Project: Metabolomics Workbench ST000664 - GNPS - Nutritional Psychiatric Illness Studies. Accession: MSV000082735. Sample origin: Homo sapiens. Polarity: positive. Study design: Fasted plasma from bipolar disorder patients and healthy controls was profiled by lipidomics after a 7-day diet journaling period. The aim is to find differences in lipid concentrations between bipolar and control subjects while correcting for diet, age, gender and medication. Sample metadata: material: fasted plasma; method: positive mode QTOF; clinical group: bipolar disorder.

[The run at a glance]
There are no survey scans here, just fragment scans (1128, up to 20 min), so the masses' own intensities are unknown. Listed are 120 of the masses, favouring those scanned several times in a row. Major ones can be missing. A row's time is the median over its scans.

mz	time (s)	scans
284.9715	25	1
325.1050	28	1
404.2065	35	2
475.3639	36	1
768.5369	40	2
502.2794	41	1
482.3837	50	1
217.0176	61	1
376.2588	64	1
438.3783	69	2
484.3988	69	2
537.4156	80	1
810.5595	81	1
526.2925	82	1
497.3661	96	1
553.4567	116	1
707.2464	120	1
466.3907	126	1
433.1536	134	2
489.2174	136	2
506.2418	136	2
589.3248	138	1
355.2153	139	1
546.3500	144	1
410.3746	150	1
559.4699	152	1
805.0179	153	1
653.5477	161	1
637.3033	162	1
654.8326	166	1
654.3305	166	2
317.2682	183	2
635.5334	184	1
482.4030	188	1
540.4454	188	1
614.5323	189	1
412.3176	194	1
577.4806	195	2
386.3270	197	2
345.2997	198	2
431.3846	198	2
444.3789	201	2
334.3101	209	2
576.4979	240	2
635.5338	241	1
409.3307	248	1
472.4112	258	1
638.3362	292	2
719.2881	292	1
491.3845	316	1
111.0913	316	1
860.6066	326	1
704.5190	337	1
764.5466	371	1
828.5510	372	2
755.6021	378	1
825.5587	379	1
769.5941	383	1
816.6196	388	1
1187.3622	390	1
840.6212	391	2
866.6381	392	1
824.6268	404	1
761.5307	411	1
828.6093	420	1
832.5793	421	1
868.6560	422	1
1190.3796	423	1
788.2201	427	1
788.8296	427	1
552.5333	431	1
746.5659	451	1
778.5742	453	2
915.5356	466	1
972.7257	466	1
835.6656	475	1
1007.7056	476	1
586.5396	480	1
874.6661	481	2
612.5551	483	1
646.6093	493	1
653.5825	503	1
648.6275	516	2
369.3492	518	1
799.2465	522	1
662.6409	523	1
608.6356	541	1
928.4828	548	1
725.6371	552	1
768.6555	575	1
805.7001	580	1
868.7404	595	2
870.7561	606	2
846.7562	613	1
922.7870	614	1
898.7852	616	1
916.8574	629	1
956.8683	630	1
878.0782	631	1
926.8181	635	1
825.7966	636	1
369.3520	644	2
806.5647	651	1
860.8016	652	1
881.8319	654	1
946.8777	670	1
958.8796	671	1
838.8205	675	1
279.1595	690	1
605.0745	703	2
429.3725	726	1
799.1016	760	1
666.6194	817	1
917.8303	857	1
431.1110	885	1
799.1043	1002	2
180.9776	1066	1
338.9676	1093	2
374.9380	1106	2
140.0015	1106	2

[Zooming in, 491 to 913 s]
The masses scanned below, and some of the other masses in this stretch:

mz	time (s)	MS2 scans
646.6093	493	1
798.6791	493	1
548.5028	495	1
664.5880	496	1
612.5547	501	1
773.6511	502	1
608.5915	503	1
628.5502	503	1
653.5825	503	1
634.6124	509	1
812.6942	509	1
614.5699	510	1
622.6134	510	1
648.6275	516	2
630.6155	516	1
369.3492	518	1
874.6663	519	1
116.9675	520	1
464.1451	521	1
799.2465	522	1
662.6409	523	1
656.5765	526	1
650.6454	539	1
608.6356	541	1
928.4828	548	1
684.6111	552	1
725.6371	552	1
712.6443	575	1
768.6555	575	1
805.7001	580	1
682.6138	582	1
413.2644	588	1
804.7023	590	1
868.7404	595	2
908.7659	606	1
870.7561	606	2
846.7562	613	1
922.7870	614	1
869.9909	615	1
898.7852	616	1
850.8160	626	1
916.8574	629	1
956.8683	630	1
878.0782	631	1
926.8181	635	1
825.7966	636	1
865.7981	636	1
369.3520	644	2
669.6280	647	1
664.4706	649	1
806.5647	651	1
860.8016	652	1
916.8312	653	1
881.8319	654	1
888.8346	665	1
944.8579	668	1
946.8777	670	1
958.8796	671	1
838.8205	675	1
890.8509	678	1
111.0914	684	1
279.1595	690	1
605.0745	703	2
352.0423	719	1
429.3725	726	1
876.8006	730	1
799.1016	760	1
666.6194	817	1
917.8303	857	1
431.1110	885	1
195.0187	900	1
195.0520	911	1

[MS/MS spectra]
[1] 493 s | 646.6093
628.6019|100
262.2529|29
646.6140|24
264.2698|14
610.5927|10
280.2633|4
Ion C42H80NO3+, likely [M+H]+ of C42H79NO3; structure open. Likely class: Sphingolipids.
Peak assignments: 262.2529: C18H32N+ | 264.2698: C18H34N+ | 280.2633: C18H34NO+ | 610.5927: C42H76NO+ | 628.6019: C42H78NO2+ | 646.6140: precursor

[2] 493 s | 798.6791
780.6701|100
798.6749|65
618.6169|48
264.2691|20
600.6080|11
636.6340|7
Ion C47H92NO8+, likely [M+H]+ of C47H91NO8; structure open.
Peak assignments: 264.2691: C18H34N+ | 600.6080: C41H78NO+ | 618.6169: C41H80NO2+ | 636.6340: C41H82NO3+ | 780.6701: C47H90NO7+ | 798.6749: precursor

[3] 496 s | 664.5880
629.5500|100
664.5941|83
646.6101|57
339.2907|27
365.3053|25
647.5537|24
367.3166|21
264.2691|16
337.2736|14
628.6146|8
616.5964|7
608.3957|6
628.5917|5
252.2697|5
Ion formula C41H78NO5+; adduct and structure open. Likely class: Glycerolipids.
Peak assignments: 252.2697: C17H34N+ | 264.2691: C18H34N+ | 337.2736: C21H37O3+ | 339.2907: C21H39O3+ | 365.3053: C23H41O3+ | 629.5500: C41H73O4+ | 664.5941: precursor

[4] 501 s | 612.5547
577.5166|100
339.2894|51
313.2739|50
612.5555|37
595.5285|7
The fragments point to diacylglycerol: DG 16:0_18:1, C37H70O5, [M+NH4]+.
Peak assignments: 313.2739: C19H37O3+ | 339.2894: C21H39O3+ | 577.5166: C37H69O4+ | 595.5285: C37H71O5+ | 612.5555: precursor

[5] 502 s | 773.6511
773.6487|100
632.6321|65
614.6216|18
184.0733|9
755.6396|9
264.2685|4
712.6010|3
Ion formula C44H90N2O6P+; adduct and structure open. Likely class: Organic phosphoric acids and derivatives.
Peak assignments: 184.0733: C5H15NO4P+ | 264.2685: C18H34N+ | 614.6216: C42H80NO+ | 632.6321: C42H82NO2+ | 712.6010: C42H83NO5P+ | 755.6396: C44H88N2O5P+ | 773.6487: precursor

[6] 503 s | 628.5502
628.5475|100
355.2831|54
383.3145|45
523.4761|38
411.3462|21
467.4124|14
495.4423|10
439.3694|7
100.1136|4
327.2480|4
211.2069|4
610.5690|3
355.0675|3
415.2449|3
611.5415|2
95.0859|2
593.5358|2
Ion formula C37H74NO6+; adduct and structure open.
Peak assignments: 95.0859: C7H11+ | 211.2069: C14H27O+ | 355.2831: C21H39O4+ | 383.3145: C23H43O4+ | 411.3462: C25H47O4+ | 467.4124: C29H55O4+ | 495.4423: C31H59O4+ | 628.5475: precursor

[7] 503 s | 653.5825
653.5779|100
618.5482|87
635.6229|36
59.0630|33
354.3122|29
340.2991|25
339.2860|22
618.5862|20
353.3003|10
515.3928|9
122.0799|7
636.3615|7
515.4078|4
Ion formula C39H77N2O5+; adduct and structure open. Another ion of the same compound would help confirm this.
Peak assignments: 340.2991: C24H38N+ | 618.5482: C39H72NO4+ | 653.5779: precursor

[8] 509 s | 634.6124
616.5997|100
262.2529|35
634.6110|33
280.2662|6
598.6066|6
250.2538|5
Ion C41H80NO3+, likely [M+H]+ of C41H79NO3; structure open.
Peak assignments: 250.2538: C17H32N+ | 262.2529: C18H32N+ | 280.2662: C18H34NO+ | 616.5997: C41H78NO2+ | 634.6110: precursor

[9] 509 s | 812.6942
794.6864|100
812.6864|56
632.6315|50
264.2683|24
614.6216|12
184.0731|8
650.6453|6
[M+H]+ of C48H93NO8. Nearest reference: HexCer 18:1;O2/24:0; the fit is partial. Double-bond positions are not determined.
Peak assignments: 264.2683: C18H34N+ | 632.6315: C42H82NO2+ | 794.6864: C48H92NO7+

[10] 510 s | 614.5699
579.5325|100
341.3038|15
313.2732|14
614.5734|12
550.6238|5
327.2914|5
Tentative composition C37H76NO5+.
Peak assignments: 313.2732: C19H37O3+ | 327.2914: C20H39O3+ | 341.3038: C21H41O3+ | 579.5325: C37H71O4+ | 614.5734: precursor

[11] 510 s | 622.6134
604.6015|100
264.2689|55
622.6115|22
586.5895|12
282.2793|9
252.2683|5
Level 3: Cer 18:1;O2/22:0 | C40H79NO3 | [M+H]+.
Peak assignments: 252.2683: C17H34N+ | 264.2689: C18H34N+ | 282.2793: C18H36NO+ | 586.5895: C40H76NO+ | 604.6015: C40H78NO2+ | 622.6115: precursor

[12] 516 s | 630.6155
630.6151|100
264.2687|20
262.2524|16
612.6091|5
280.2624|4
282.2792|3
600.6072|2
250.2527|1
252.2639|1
Cer 42:2;O2, C42H81NO3, [M+H-H2O]+; ceramide by its class-specific fragments.
Peak assignments: 250.2527: C17H32N+ | 262.2524: C18H32N+ | 264.2687: C18H34N+ | 280.2624: C18H34NO+ | 282.2792: C18H36NO+ | 600.6072: C41H78NO+ | 612.6091: C42H78NO+ | 630.6151: precursor

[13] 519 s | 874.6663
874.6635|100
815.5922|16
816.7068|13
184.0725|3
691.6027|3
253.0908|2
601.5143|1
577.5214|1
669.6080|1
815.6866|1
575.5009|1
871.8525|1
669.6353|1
A weak lead: PC O-42:4, C50H94NO7P, [M+Na]+.
Peak assignments: 815.5922: C47H85NaO7P+ | 874.6635: precursor

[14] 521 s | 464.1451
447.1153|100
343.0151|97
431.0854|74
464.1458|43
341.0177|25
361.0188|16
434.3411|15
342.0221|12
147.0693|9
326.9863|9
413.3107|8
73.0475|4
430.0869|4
No formula scored well. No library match.

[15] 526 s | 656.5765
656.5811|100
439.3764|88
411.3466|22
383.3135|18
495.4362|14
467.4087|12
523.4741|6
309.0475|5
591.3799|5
Tentative composition C39H78NO6+.
Peak assignments: 383.3135: C23H43O4+ | 411.3466: C25H47O4+ | 439.3764: C27H51O4+ | 467.4087: C29H55O4+ | 523.4741: C33H63O4+ | 656.5811: precursor

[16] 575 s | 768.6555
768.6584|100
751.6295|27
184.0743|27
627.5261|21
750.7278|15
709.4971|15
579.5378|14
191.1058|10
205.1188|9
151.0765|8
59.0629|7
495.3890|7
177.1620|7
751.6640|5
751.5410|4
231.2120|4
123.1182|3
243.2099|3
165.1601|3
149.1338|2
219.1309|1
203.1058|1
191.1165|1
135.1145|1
Losses from the precursor: NH3 to 751.6295. Fragments with one fitting formula: 149.1338 C11H17+, 123.1182 C9H15+. No formula scored well. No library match.

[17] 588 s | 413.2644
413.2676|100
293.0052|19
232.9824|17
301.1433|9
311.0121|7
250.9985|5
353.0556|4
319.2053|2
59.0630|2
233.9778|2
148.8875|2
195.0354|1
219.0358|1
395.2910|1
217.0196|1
Tentative composition C24H38NaO4+.

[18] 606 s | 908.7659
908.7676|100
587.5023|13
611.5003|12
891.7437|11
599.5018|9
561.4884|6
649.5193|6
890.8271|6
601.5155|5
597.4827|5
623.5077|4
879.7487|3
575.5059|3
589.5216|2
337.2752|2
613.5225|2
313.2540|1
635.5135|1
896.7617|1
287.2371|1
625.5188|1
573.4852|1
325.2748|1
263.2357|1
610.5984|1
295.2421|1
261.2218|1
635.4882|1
Lipid: TG 55:7 (C58H98O6, [M+NH4]+).
Peak assignments: 261.2218: C18H29O+ | 263.2357: C18H31O+ | 287.2371: C20H31O+ | 295.2421: C22H31+ | 313.2540: C22H33O+ | 325.2748: C20H37O3+ | 337.2752: C21H37O3+ | 561.4884: C36H65O4+ | 573.4852: C37H65O4+ | 575.5059: C37H67O4+ | 587.5023: C38H67O4+ | 589.5216: C38H69O4+ | 599.5018: C39H67O4+ | 601.5155: C39H69O4+ | 611.5003: C40H67O4+ | 613.5225: C40H69O4+ | 623.5077: C41H67O4+ | 625.5188: C41H69O4+ | 649.5193: C43H69O4+ | 879.7487: C57H99O6+ | 891.7437: C58H99O6+ | 908.7676: precursor

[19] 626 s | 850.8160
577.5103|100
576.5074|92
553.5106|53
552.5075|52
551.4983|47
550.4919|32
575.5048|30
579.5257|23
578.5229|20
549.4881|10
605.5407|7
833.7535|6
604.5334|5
Tentative composition C54H108NO5+. The call may need more than this one scan.

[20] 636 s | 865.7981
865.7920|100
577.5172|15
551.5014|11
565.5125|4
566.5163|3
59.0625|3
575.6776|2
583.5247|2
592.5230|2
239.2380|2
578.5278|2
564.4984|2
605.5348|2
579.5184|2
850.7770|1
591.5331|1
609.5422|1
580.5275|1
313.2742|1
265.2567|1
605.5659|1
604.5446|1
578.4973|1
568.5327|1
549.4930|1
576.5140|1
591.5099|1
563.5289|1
Tentative composition C53H105N2O6+. Another ion of the same compound would help confirm this.
Peak assignments: 239.2380: C16H31O+ | 313.2742: C19H37O3+ | 549.4930: C35H65O4+ | 551.5014: C35H67O4+ | 564.4984: C35H66NO4+ | 566.5163: C35H68NO4+ | 568.5327: C35H70NO4+ | 580.5275: C36H70NO4+ | 605.5659: C38H73N2O3+ | 609.5422: C38H73O5+ | 865.7920: precursor

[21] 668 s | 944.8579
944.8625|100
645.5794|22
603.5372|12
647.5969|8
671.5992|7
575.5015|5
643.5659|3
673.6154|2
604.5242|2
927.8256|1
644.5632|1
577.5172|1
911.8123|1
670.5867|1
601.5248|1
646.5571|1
Ion C60H114NO6+, likely [M+NH4]+ of C60H110O6; structure open. Likely class: Glycerolipids.
Peak assignments: 575.5015: C37H67O4+ | 577.5172: C37H69O4+ | 601.5248: C39H69O4+ | 603.5372: C39H71O4+ | 643.5659: C42H75O4+ | 644.5632: C41H74NO4+ | 645.5794: C42H77O4+ | 647.5969: C42H79O4+ | 671.5992: C44H79O4+ | 673.6154: C44H81O4+ | 944.8625: precursor

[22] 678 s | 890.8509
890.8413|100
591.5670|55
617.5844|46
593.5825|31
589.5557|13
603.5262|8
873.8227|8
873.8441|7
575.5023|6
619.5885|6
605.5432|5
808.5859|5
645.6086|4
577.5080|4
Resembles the [M+NH4]+ spectrum of TG 56:2 (m/z 932.8641); the precursor differs by -C2H2O. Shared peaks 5, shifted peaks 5. So [M+NH4]+ of C57H108O5. The scaffold is a hypothesis.
Peak assignments: 589.5557: C39H73O3+ | 591.5670: C39H75O3+ | 593.5825: C39H77O3+ | 617.5844: C41H77O3+

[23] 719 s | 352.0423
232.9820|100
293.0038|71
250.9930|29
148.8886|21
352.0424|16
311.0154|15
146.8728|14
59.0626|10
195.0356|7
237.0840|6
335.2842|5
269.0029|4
Formula candidates: C14H14N3O4S2+, score 0.29. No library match.

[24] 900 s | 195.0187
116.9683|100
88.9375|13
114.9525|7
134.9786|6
Likely inorganic or metal-containing ion.

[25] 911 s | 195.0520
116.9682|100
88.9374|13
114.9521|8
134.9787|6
Likely inorganic or metal-containing ion.

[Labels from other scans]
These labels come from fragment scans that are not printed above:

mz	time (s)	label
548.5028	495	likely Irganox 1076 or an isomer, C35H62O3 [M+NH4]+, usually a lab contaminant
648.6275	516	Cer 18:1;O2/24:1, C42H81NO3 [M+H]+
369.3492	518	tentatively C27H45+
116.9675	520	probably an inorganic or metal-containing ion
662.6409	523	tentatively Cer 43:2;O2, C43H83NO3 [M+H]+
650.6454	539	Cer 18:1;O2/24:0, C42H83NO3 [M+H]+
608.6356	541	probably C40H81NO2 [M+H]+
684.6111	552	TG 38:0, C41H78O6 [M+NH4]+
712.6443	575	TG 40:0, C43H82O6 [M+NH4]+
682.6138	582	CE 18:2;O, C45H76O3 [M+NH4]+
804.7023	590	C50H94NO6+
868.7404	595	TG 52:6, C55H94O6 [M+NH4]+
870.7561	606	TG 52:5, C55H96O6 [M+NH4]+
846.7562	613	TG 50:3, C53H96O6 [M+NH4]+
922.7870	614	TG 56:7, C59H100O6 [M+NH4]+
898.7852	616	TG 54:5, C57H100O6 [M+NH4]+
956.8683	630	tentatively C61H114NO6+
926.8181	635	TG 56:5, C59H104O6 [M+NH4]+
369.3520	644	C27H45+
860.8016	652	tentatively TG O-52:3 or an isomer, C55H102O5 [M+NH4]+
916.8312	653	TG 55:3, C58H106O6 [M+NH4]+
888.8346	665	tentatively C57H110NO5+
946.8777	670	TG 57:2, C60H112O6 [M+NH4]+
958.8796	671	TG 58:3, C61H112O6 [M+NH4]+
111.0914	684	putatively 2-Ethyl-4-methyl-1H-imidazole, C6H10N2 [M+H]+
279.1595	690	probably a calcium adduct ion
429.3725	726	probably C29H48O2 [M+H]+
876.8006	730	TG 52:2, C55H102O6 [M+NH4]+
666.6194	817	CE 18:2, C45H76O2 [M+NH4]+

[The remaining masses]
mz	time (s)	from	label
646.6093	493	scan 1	probably C42H79NO3 [M+H]+
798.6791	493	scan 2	probably C47H91NO8 [M+H]+
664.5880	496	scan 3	C41H78NO5+
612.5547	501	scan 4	DG 16:0_18:1, C37H70O5 [M+NH4]+
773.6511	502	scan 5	C44H90N2O6P+
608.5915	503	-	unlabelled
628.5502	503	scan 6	C37H74NO6+
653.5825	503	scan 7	probably C39H77N2O5+
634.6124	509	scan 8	probably C41H79NO3 [M+H]+
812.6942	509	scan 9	tentatively HexCer 18:1;O2/24:0 or an isomer, C48H93NO8 [M+H]+
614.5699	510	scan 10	tentatively C37H76NO5+
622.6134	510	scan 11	Cer 18:1;O2/22:0, C40H79NO3 [M+H]+
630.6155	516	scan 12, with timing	probably [M+H-H2O]+ of the molecule that gives 648.6275 (Cer 18:1;O2/24:1)
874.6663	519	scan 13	tentatively PC O-42:4, C50H94NO7P [M+Na]+
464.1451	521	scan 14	unlabelled
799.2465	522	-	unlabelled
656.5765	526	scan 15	tentatively C39H78NO6+
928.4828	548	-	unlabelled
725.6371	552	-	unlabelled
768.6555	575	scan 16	unlabelled
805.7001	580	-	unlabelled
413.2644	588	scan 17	tentatively C24H38NaO4+
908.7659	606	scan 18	TG 55:7, C58H98O6 [M+NH4]+
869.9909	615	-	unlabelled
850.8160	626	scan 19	tentatively C54H108NO5+
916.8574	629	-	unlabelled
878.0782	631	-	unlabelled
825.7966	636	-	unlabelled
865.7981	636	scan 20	tentatively C53H105N2O6+
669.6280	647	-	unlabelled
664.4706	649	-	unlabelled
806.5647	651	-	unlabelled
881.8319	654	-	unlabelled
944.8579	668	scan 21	probably C60H110O6 [M+NH4]+
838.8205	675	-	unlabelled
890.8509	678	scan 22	probably C57H108O5 [M+NH4]+
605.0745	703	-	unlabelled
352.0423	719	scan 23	unlabelled
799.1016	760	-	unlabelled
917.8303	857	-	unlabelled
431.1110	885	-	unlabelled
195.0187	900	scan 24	probably an inorganic or metal-containing ion
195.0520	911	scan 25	probably an inorganic or metal-containing ion

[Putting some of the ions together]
- At 516 s, 2 masses probably come from one molecule, Cer 18:1;O2/24:1 (C42H81NO3): 648.6275 [M+H]+ and 630.6155 [M+H-H2O]+.